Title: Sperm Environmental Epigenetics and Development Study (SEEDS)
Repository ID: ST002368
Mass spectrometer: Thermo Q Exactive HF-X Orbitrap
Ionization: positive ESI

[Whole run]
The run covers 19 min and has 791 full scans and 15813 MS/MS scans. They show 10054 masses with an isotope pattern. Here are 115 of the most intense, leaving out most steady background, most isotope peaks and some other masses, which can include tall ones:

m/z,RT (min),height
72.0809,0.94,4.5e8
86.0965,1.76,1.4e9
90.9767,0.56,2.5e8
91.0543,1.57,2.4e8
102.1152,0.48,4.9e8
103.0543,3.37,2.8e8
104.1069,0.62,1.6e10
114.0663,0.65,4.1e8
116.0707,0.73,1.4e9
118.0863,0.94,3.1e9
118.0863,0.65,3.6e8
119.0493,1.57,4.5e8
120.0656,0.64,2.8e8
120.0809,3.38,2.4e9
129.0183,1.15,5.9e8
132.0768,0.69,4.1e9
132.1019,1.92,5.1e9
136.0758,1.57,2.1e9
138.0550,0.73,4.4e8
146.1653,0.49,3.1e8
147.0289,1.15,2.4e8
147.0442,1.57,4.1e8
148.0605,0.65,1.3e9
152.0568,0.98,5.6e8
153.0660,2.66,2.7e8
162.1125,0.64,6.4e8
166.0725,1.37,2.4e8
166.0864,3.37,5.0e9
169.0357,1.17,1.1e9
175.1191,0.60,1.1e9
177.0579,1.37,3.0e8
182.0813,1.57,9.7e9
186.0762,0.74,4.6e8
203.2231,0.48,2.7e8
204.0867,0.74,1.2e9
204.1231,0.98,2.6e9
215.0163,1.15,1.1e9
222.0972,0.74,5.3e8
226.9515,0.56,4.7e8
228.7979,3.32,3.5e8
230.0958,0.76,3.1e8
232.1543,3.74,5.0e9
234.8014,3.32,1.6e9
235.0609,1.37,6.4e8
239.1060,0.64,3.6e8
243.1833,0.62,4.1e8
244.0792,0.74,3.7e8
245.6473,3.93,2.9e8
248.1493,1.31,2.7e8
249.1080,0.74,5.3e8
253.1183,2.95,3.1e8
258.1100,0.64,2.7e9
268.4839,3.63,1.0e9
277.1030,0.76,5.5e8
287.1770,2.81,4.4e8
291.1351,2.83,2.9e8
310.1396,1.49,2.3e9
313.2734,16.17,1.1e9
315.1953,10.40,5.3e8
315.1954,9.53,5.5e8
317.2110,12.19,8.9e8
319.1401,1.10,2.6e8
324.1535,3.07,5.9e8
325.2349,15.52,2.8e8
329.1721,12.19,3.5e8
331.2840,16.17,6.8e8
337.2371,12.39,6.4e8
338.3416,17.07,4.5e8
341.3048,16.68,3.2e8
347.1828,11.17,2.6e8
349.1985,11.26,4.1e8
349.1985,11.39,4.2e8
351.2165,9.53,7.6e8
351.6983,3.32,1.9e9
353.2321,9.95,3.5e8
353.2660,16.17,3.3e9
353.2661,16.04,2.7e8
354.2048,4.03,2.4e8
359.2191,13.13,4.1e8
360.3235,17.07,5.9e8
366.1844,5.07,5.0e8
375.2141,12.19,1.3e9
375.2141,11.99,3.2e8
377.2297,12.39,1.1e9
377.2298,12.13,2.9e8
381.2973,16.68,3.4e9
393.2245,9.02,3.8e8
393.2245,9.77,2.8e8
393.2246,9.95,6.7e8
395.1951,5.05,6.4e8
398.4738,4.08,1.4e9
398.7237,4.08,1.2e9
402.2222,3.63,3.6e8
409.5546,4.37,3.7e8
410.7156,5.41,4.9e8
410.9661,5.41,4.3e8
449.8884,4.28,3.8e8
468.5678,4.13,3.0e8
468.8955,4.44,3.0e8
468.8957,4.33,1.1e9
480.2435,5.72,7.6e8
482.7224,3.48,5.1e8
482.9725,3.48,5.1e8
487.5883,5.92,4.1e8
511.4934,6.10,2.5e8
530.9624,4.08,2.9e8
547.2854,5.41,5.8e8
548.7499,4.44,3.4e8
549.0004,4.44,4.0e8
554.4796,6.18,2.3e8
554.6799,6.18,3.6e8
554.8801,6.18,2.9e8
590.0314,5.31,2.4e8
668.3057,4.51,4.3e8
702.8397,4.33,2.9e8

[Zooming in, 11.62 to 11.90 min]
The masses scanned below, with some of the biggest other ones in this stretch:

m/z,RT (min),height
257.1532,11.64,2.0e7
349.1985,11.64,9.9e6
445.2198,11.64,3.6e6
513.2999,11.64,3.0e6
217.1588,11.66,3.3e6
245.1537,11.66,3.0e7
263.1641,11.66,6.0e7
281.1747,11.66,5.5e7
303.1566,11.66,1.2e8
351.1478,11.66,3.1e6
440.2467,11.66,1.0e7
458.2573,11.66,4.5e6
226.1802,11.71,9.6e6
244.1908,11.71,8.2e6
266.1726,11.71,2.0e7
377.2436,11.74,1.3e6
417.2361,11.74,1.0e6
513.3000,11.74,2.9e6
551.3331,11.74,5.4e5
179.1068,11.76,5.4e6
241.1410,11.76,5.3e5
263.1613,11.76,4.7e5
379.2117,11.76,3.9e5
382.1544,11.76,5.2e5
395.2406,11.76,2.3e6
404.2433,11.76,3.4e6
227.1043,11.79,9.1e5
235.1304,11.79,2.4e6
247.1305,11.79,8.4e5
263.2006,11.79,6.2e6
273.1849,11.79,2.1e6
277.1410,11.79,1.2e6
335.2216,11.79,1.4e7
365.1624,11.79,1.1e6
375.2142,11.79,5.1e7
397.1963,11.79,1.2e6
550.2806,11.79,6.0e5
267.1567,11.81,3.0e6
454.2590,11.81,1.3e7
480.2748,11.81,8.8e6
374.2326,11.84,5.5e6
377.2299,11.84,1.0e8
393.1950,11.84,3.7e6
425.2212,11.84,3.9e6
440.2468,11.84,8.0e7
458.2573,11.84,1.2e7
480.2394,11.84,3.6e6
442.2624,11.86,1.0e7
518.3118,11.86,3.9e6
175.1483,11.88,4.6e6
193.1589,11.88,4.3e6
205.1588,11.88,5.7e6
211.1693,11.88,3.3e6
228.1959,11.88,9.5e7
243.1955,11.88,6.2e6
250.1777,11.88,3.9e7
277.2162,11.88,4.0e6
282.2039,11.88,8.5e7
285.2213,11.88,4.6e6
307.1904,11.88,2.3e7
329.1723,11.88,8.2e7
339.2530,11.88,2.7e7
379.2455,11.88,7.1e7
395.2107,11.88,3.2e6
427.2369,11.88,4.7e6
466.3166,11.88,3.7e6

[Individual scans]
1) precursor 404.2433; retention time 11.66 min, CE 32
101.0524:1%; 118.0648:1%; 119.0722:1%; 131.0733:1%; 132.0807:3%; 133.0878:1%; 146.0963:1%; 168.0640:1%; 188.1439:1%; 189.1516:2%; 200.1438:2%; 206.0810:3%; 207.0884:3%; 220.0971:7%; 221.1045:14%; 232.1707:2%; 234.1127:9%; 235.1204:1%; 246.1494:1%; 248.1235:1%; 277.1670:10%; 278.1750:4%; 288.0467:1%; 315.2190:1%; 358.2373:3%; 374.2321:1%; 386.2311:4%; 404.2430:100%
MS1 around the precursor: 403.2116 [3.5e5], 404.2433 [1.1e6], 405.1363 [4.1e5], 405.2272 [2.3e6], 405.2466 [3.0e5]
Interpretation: C23H34NO5+; most likely C23H33NO5 as [M+H]+. No structure assigned. (p = 0.71).
Peaks: 118.0648 C8H8N+; 119.0722 C8H9N+•; 132.0807 C9H10N+; 146.0963 C10H12N+; 188.1439 C13H18N+; 189.1516 C13H19N+•; 200.1438 C14H18N+; 206.0810 C11H12NO3+; 207.0884 C11H13NO3+•; 220.0971 C12H14NO3+; 221.1045 C12H15NO3+•; 232.1707 C15H22NO+; 234.1127 C13H16NO3+; 246.1494 C15H20NO2+; 277.1670 C16H23NO3+•; 278.1750 C16H24NO3+; 358.2373 C22H32NO3+ (CH2O2 lost); 374.2321 C22H32NO4+ (CH2O lost); 404.2430 C23H34NO5+ (precursor)

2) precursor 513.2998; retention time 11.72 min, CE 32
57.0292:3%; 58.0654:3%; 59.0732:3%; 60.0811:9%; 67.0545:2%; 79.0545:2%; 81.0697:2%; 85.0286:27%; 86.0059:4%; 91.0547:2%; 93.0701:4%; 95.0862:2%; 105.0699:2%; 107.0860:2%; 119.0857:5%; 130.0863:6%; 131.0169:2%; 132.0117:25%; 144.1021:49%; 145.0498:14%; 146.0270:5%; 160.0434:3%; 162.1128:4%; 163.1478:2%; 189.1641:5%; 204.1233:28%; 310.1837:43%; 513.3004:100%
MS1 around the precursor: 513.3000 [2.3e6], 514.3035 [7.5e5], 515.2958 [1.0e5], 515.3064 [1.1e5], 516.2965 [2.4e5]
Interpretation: Tentative formulas, best first: C26H45N2O6S+ 0.73. Under C26H45N2O6S+: fragments: 310.1837 C17H28NO2S+, 204.1233 C9H18NO4+, 189.1641 C14H21+, 163.1478 C12H19+, 162.1128 C7H16NO3+, 160.0434 C6H10NO2S+, 146.0270 C5H8NO2S+, 145.0498 C6H9O4+, 144.1021 C7H14NO2+, 132.0117 C4H6NO2S+, 131.0169 C5H7O2S+, 130.0863 C6H12NO2+, 119.0857 C9H11+, 107.0860 C8H11+, 105.0699 C8H9+, 95.0862 C7H11+, 93.0701 C7H9+, 91.0547 C7H7+, 86.0059 C3H4NS+, 85.0286 C4H5O2+, 81.0697 C6H9+, 79.0545 C6H7+, 67.0545 C5H7+, 60.0811 C3H10N+, 58.0654 C3H8N+.

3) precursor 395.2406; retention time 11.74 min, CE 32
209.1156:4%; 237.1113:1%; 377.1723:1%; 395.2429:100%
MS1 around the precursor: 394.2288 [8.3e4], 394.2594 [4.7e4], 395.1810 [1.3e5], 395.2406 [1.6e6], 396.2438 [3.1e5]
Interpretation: Composition C20H36NaO6+; not identified further. (p = 0.92).
Peaks: 209.1156 C10H18NaO3+; 395.2429 C20H36NaO6+ (precursor)

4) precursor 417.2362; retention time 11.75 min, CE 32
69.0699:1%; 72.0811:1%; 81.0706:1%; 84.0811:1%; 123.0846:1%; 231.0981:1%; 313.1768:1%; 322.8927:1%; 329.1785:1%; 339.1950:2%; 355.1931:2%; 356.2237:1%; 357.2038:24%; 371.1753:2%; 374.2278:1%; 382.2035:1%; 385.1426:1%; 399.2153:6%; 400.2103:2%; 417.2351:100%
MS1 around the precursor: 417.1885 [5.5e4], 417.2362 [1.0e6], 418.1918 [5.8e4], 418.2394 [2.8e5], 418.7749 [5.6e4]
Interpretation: Tentative formulas, best first: C21H34N2NaO5+ 0.11.

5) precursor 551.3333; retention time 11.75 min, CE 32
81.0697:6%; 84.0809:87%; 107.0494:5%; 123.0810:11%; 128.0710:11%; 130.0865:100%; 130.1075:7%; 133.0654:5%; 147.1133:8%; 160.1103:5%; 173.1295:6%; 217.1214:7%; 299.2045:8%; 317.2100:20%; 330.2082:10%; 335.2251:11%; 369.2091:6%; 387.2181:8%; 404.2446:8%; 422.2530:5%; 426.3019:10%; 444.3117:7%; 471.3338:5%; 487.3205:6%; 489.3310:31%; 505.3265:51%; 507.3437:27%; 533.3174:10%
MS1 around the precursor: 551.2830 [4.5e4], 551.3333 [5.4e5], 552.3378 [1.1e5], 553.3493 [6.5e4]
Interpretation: Mass differences fit CO2 to 507.3437. Fragments with one fitting formula: 147.1133 C6H15N2O2+, 130.0865 C6H12NO2+, 128.0710 C6H10NO2+, 123.0810 C8H11O+, 107.0494 C7H7O+, 84.0809 C5H10N+, 81.0697 C6H9+. Often a marker: 84.0809 (lysine or pipecolate immonium); isomers are possible.

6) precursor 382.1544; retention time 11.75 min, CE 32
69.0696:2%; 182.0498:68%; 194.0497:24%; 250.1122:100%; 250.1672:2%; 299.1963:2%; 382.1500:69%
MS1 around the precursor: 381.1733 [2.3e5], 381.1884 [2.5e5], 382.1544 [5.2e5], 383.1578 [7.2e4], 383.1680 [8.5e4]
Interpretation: Mass differences fit C5H8O4 to 250.1122.

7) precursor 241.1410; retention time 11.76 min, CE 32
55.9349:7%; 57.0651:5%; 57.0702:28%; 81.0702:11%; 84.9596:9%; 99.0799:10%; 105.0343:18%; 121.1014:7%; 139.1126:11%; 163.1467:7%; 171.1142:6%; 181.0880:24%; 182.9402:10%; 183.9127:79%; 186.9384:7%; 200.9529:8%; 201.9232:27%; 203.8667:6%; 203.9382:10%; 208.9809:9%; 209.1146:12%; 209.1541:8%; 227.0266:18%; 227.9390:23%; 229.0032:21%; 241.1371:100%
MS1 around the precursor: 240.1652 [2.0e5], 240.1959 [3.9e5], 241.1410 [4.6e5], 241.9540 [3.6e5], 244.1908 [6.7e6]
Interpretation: Mass differences fit CH4O to 209.1146. Fragments with one fitting formula: 57.0702 C4H9+.

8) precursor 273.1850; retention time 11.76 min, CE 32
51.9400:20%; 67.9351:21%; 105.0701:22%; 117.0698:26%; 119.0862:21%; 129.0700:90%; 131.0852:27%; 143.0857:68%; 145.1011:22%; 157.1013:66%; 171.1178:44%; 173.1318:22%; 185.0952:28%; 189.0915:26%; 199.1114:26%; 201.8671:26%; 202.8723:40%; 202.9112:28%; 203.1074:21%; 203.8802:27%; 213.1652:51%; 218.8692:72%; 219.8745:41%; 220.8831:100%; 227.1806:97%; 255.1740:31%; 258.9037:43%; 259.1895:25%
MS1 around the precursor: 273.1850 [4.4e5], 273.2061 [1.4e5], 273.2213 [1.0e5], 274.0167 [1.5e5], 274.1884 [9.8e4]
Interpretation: Mass differences fit H2O to 255.1740, CH2O2 to 227.1806. Fragments with one fitting formula: 157.1013 C12H13+, 145.1011 C11H13+, 143.0857 C11H11+, 131.0852 C10H11+, 129.0700 C10H9+, 119.0862 C9H11+, 117.0698 C9H9+, 105.0701 C8H9+. The spectrum may be mixed.

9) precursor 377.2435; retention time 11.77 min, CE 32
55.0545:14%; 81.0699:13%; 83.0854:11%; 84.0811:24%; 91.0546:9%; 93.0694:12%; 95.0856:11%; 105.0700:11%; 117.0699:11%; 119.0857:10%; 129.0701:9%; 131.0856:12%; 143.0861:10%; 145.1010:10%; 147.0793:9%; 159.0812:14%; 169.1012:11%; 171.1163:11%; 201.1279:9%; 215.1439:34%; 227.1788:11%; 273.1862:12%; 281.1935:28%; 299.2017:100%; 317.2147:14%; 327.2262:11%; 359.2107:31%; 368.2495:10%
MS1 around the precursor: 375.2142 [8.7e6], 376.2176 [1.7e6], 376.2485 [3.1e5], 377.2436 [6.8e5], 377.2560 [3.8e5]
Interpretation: Best ion formula, uncertain: C21H33N2O4+. (p = 0.76) The spectrum may be mixed.
Peaks: 55.0545 C4H7+; 81.0699 C6H9+; 83.0854 C6H11+; 84.0811 C5H10N+; 91.0546 C7H7+; 93.0694 C7H9+; 95.0856 C7H11+; 105.0700 C8H9+; 117.0699 C9H9+; 119.0857 C9H11+; 129.0701 C10H9+; 131.0856 C10H11+; 143.0861 C11H11+; 145.1010 C11H13+; 159.0812 C11H11O+; 169.1012 C13H13+; 171.1163 C13H15+; 201.1279 C14H17O+; 215.1439 C15H19O+; 227.1788 C17H23+; 299.2017 C20H27O2+ (CH6N2O2 lost); 359.2107 C21H29NO4+•

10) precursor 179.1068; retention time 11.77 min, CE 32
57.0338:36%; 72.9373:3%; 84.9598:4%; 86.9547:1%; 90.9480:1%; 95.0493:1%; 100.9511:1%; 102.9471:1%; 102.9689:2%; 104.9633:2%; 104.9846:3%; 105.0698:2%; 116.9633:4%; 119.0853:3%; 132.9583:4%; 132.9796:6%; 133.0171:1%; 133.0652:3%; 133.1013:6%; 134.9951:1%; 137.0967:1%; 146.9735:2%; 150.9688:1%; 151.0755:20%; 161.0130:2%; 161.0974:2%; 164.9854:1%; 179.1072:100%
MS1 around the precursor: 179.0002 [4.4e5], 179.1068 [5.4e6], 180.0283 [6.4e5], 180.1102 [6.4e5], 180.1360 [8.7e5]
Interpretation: C11H15O2+; most likely C11H14O2 as [M+H]+. No structure assigned. A better scan would help confirm this. (p = 0.86).
Peaks: 57.0338 C3H5O+; 105.0698 C8H9+ (C3H6O2 lost); 119.0853 C9H11+ (C2H4O2 lost); 133.0652 C9H9O+ (C2H6O lost); 133.1013 C10H13+ (CH2O2 lost); 151.0755 C9H11O2+ (C2H4 lost); 179.1072 C11H15O2+ (precursor)
Chance of each structure for C11H14O2 [M+H]+: 0.16 1-(4-ethoxyphenyl)propan-1-one, CCOc1ccc(C(=O)CC)cc1; 0.84 not listed

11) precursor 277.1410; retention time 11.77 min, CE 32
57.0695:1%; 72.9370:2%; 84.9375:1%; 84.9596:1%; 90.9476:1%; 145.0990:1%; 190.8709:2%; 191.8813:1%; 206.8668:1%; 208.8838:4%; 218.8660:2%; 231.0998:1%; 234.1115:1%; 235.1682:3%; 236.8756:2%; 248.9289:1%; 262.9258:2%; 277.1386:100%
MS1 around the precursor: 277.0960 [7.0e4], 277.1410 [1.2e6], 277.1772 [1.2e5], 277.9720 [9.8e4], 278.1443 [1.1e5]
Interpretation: Likely inorganic or metal-containing ion. (p = 0.80)

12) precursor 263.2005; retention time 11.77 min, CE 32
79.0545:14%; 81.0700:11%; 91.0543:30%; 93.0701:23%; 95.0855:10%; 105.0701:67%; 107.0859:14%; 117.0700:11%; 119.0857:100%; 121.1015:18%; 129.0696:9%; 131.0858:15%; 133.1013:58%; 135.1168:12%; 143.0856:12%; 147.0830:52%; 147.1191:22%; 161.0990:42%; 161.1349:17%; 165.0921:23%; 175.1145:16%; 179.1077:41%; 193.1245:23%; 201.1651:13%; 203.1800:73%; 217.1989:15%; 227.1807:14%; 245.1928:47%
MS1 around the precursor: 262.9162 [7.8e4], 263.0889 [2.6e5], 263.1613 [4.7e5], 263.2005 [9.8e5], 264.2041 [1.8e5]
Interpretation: Mass differences fit 2 H2O to 227.1807, C2H4O2 to 203.1800. Tentative formulas, best first: C17H27O2+ 0.89. Under C17H27O2+: assigned ions: 203.1800 C15H23+, 179.1077 C11H15O2+, 165.0921 C10H13O2+, 143.0856 C11H11+, 135.1168 C10H15+, 133.1013 C10H13+, 131.0858 C10H11+, 129.0696 C10H9+, 121.1015 C9H13+, 119.0857 C9H11+, 117.0700 C9H9+, 107.0859 C8H11+, 105.0701 C8H9+, 95.0855 C7H11+, 93.0701 C7H9+, 91.0543 C7H7+, 81.0700 C6H9+, 79.0545 C6H7+.

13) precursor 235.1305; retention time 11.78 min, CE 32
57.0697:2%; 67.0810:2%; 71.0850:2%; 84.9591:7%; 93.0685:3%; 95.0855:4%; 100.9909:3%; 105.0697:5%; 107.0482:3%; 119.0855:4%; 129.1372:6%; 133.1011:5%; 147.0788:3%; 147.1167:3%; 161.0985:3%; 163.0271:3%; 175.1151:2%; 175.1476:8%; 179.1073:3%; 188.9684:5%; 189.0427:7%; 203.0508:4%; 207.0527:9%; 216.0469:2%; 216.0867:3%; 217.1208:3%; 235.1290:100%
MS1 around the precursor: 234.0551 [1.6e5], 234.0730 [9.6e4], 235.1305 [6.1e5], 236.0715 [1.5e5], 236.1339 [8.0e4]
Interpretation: Mass differences fit H2O to 217.1208. Fragments with one fitting formula: 95.0855 C7H11+, 71.0850 C5H11+, 57.0697 C4H9+.

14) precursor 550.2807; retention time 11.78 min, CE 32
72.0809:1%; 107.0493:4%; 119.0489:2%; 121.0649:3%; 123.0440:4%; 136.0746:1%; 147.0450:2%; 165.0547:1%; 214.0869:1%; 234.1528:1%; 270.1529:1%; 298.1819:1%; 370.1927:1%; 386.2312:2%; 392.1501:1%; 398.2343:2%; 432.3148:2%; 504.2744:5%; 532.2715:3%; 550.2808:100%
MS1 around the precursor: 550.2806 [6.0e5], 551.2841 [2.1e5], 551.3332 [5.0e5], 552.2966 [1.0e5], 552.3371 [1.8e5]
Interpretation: Best ion formula, uncertain: C32H40NO7+. (p = 0.51).
Peaks: 72.0809 C4H10N+; 107.0493 C7H7O+; 119.0489 C8H7O+; 121.0649 C8H9O+; 123.0440 C7H7O2+; 147.0450 C9H7O2+; 165.0547 C9H9O3+; 214.0869 C13H12NO2+; 370.1927 C26H26O2+•; 386.2312 C20H34O7+•; 392.1501 C23H22NO5+; 398.2343 C24H32NO4+; 504.2744 C31H38NO5+ (CH2O2 lost); 532.2715 C32H38NO6+ (H2O lost); 550.2808 C32H40NO7+ (precursor)

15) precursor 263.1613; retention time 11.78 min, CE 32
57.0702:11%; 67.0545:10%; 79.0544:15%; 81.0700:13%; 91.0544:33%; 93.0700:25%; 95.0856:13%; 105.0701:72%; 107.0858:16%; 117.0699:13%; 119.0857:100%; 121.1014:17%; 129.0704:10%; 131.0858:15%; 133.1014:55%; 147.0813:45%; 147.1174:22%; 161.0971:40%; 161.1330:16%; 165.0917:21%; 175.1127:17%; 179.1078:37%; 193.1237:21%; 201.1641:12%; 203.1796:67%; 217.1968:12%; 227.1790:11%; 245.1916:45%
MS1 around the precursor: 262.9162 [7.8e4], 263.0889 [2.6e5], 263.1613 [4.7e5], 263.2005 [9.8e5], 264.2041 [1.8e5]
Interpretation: Composition C14H24NaO3+; not identified further. This ion alone may not settle the call. (p = 0.98).
Peaks: 57.0702 C4H9+; 67.0545 C5H7+; 79.0544 C6H7+; 81.0700 C6H9+; 91.0544 C7H7+; 93.0700 C7H9+; 95.0856 C7H11+; 105.0701 C8H9+; 107.0858 C8H11+; 117.0699 C9H9+; 119.0857 C9H11+; 121.1014 C9H13+; 129.0704 C10H9+; 131.0858 C10H11+; 133.1014 C10H13+; 147.1174 C11H15+; 161.0971 C11H13O+; 161.1330 C12H17+; 165.0917 C10H13O2+; 175.1127 C12H15O+; 179.1078 C11H15O2+

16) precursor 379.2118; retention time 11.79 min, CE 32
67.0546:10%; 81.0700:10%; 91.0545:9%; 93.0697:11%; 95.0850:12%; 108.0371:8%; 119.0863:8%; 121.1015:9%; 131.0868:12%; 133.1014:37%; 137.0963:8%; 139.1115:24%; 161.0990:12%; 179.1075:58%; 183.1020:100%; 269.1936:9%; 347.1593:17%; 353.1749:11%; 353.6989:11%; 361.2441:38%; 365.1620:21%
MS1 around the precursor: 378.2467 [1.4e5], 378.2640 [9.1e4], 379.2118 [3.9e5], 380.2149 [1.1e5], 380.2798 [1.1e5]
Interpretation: Best ion formula, uncertain: C21H31O6+. (p = 0.81).
Peaks: 67.0546 C5H7+; 81.0700 C6H9+; 91.0545 C7H7+; 93.0697 C7H9+; 95.0850 C7H11+; 119.0863 C9H11+; 121.1015 C9H13+; 133.1014 C10H13+; 137.0963 C9H13O+; 139.1115 C9H15O+; 179.1075 C11H15O2+; 183.1020 C10H15O3+
Chance of each structure for C21H30O6 [M+H]+: 0.16 CCC(C)(C)C(=O)OC12CC3CC(C1)CC(C(=O)OC1CCOC1=O)(C3)C2; 0.84 not listed

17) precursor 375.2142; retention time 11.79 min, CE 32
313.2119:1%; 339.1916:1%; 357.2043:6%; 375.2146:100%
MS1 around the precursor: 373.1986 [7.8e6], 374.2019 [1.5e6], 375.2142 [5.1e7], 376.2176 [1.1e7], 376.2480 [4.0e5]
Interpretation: Tentatively PGI2, CCCCCC(O)C=CC1C(O)CC2OC(=CCCCC(=O)O)CC21 or a related isomer (C20H32O5, [M+Na]+). (p = 0.52).
Peaks: 357.2043 C20H30NaO4+ (H2O lost); 375.2146 C20H32NaO5+ (precursor)
Chance of each structure for C20H32O5 [M+Na]+: 0.48 PGI2, CCCCCC(O)C=CC1C(O)CC2OC(=CCCCC(=O)O)CC21; 0.11 Prostaglandin E2, CCCCCC(O)C=CC1C(O)CC(=O)C1CC=CCCCC(=O)O; 0.06 PGD2 (LMFA03010004), CCCCCC(O)C=CC1C(=O)CC(O)C1CC=CCCCC(=O)O; 0.35 not listed

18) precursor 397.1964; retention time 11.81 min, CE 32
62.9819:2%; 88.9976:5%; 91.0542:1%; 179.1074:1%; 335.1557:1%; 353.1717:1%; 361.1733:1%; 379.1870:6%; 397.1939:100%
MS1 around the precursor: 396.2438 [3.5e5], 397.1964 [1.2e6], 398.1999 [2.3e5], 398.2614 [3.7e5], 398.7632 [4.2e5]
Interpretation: Mass differences fit H2O to 379.1870. Fragments with one fitting formula: 91.0542 C7H7+.

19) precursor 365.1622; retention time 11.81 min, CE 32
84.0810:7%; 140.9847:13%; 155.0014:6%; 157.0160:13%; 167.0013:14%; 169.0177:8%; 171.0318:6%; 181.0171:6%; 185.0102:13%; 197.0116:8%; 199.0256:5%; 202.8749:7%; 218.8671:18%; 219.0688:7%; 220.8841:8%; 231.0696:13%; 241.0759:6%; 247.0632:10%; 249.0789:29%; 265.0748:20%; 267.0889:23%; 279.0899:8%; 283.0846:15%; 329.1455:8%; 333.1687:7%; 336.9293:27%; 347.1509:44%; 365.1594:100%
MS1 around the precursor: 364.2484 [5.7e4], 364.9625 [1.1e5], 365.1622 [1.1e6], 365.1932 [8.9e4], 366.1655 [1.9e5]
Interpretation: Likely metal adduct ion. (p = 0.56)

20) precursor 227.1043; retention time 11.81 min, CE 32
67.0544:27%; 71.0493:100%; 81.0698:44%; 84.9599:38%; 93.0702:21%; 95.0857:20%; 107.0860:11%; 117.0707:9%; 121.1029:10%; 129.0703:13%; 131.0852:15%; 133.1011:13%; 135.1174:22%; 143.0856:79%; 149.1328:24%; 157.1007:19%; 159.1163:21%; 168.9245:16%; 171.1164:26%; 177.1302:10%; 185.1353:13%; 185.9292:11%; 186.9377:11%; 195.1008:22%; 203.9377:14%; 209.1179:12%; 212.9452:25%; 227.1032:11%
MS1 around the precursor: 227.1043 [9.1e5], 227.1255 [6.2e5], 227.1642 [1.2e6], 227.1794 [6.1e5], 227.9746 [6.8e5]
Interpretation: Fragments with one fitting formula: 143.0856 C11H11+, 135.1174 C10H15+, 133.1011 C10H13+, 131.0852 C10H11+, 129.0703 C10H9+, 107.0860 C8H11+, 95.0857 C7H11+, 93.0702 C7H9+, 81.0698 C6H9+, 71.0493 C4H7O+, 67.0544 C5H7+. Tentative formulas, best first: C13H16NaO2+ 0.17. The spectrum may be mixed.

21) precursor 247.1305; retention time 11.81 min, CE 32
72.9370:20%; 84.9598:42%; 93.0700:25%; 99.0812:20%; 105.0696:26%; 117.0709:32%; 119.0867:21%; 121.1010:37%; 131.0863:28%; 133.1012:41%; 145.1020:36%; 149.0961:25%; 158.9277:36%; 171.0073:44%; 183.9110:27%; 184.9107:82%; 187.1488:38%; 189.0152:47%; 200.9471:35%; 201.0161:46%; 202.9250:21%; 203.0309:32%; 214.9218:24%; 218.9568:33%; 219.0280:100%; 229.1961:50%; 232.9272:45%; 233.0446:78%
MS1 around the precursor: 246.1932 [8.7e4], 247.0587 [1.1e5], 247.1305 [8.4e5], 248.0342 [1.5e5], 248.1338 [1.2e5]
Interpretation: Fragments with one fitting formula: 149.0961 C10H13O+, 133.1012 C10H13+, 121.1010 C9H13+, 105.0696 C8H9+, 93.0700 C7H9+.

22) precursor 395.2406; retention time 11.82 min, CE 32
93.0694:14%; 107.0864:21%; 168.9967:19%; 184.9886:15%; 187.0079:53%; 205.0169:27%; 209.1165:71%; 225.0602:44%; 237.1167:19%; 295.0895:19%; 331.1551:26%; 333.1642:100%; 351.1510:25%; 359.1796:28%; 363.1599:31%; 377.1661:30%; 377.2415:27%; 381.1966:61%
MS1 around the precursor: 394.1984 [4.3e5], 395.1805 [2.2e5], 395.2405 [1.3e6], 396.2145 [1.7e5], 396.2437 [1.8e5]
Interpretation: Best ion formula, uncertain: C20H36NaO6+. A better scan would help confirm this.

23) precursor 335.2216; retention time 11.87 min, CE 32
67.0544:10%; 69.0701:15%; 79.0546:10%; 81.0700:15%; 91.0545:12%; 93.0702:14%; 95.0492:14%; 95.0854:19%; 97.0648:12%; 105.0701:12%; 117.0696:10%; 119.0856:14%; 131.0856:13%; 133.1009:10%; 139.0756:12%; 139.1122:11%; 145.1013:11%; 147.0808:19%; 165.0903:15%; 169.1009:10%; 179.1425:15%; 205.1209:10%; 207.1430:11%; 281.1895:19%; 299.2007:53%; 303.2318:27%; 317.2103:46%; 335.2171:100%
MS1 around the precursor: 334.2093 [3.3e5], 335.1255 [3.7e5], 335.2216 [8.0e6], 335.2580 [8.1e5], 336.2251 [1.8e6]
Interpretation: Mass differences fit H2O to 317.2103, 2 H2O to 299.2007, 3 H2O to 281.1895. Fragments with one fitting formula: 145.1013 C11H13+, 139.1122 C9H15O+, 139.0756 C8H11O2+, 133.1009 C10H13+, 131.0856 C10H11+, 119.0856 C9H11+, 117.0696 C9H9+, 105.0701 C8H9+, 97.0648 C6H9O+, 95.0854 C7H11+, 95.0492 C6H7O+, 93.0702 C7H9+, 91.0545 C7H7+, 81.0700 C6H9+, 79.0546 C6H7+, 69.0701 C5H9+, 67.0544 C5H7+. Often a marker: 91.0545 (benzyl or tropylium); isomers are possible.

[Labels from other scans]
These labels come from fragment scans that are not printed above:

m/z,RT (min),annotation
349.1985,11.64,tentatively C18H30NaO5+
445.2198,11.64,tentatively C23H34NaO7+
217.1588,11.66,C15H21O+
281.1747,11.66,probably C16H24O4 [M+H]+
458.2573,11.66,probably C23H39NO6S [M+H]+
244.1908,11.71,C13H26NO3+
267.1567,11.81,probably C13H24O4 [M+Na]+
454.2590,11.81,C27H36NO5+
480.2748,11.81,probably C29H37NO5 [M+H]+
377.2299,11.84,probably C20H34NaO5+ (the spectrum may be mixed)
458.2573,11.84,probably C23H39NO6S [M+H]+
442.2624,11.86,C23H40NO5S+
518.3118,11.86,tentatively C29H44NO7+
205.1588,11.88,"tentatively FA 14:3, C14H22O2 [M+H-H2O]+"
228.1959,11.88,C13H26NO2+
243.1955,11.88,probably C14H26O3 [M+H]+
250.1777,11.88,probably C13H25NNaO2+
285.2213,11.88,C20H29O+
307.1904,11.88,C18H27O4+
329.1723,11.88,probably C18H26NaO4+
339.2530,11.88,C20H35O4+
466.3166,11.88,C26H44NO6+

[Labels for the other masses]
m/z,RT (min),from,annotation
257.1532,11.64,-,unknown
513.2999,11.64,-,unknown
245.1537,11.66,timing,probably [M+H-2H2O]+ of the molecule that gives 281.1747 (C16H24O4)
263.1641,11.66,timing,probably [M+H-H2O]+ of the molecule that gives 281.1747 (C16H24O4)
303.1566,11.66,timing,probably [M+Na]+ of the molecule that gives 281.1747 (C16H24O4)
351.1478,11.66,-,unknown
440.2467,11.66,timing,probably [M+H-H2O]+ of the molecule that gives 458.2573 (C23H39NO6S)
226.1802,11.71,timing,probably [M+H-H2O]+ of the molecule that gives 244.1908 (C13H25NO3)
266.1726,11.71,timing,probably [M+Na]+ of the molecule that gives 244.1908 (C13H25NO3)
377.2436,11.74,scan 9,tentatively C21H33N2O4+ (the spectrum may be mixed)
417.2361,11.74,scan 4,unknown
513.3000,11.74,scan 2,unknown
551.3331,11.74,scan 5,unknown
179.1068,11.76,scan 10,probably C11H14O2 [M+H]+
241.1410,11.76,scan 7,unknown
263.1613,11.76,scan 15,probably C14H24NaO3+
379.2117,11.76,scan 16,tentatively C21H31O6+
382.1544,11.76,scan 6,unknown
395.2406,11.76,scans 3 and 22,C20H36NaO6+
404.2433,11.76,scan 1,probably C23H33NO5 [M+H]+
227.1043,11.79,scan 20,unknown
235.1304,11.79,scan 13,unknown
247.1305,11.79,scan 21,unknown
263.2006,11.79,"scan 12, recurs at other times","unknown (perhaps background, or a peak's tail)"
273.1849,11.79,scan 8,unknown
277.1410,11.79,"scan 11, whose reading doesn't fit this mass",unknown
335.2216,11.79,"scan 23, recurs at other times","unknown (perhaps background, or a peak's tail)"
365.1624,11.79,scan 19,probably a metal adduct ion
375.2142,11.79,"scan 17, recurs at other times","tentatively PGI2 or an isomer, C20H32O5 [M+Na]+ (perhaps background, or a peak's tail)"
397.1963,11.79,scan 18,unknown
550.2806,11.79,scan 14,tentatively C32H40NO7+
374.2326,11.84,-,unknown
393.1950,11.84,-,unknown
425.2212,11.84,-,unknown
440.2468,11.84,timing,probably [M+H-H2O]+ of the molecule that gives 458.2573 (C23H39NO6S)
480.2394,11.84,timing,probably [M+Na]+ of the molecule that gives 458.2573 (C23H39NO6S)
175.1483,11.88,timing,probably [M+H-2H2O]+ of the molecule that gives 228.1959 (C13H22O2)
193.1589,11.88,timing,probably [M+H-H2O]+ of the molecule that gives 228.1959 (C13H22O2)
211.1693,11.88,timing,probably [M+H]+ of the molecule that gives 228.1959 (C13H22O2)
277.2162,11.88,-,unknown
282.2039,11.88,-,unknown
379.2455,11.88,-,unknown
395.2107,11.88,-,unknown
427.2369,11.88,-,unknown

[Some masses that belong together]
- At 11.66 min, 4 masses probably come from one molecule, C16H24O4: 281.1747 [M+H]+, 303.1566 [M+Na]+, 263.1641 [M+H-H2O]+ and 245.1537 [M+H-2H2O]+.
- At 11.66 min, 2 masses probably come from one molecule, C23H39NO6S: 458.2573 [M+H]+ and 440.2467 [M+H-H2O]+.
- At 11.71 min, 3 masses probably come from one molecule, C13H25NO3: 244.1908 [M+H]+, 266.1726 [M+Na]+ and 226.1802 [M+H-H2O]+.
- At 11.84 min, 3 masses probably come from one molecule, C23H39NO6S: 458.2573 [M+H]+, 480.2394 [M+Na]+ and 440.2468 [M+H-H2O]+.
- At 11.88 min, 4 masses probably come from one molecule, C13H22O2: 228.1959 [M+NH4]+, 211.1693 [M+H]+, 193.1589 [M+H-H2O]+ and 175.1483 [M+H-2H2O]+.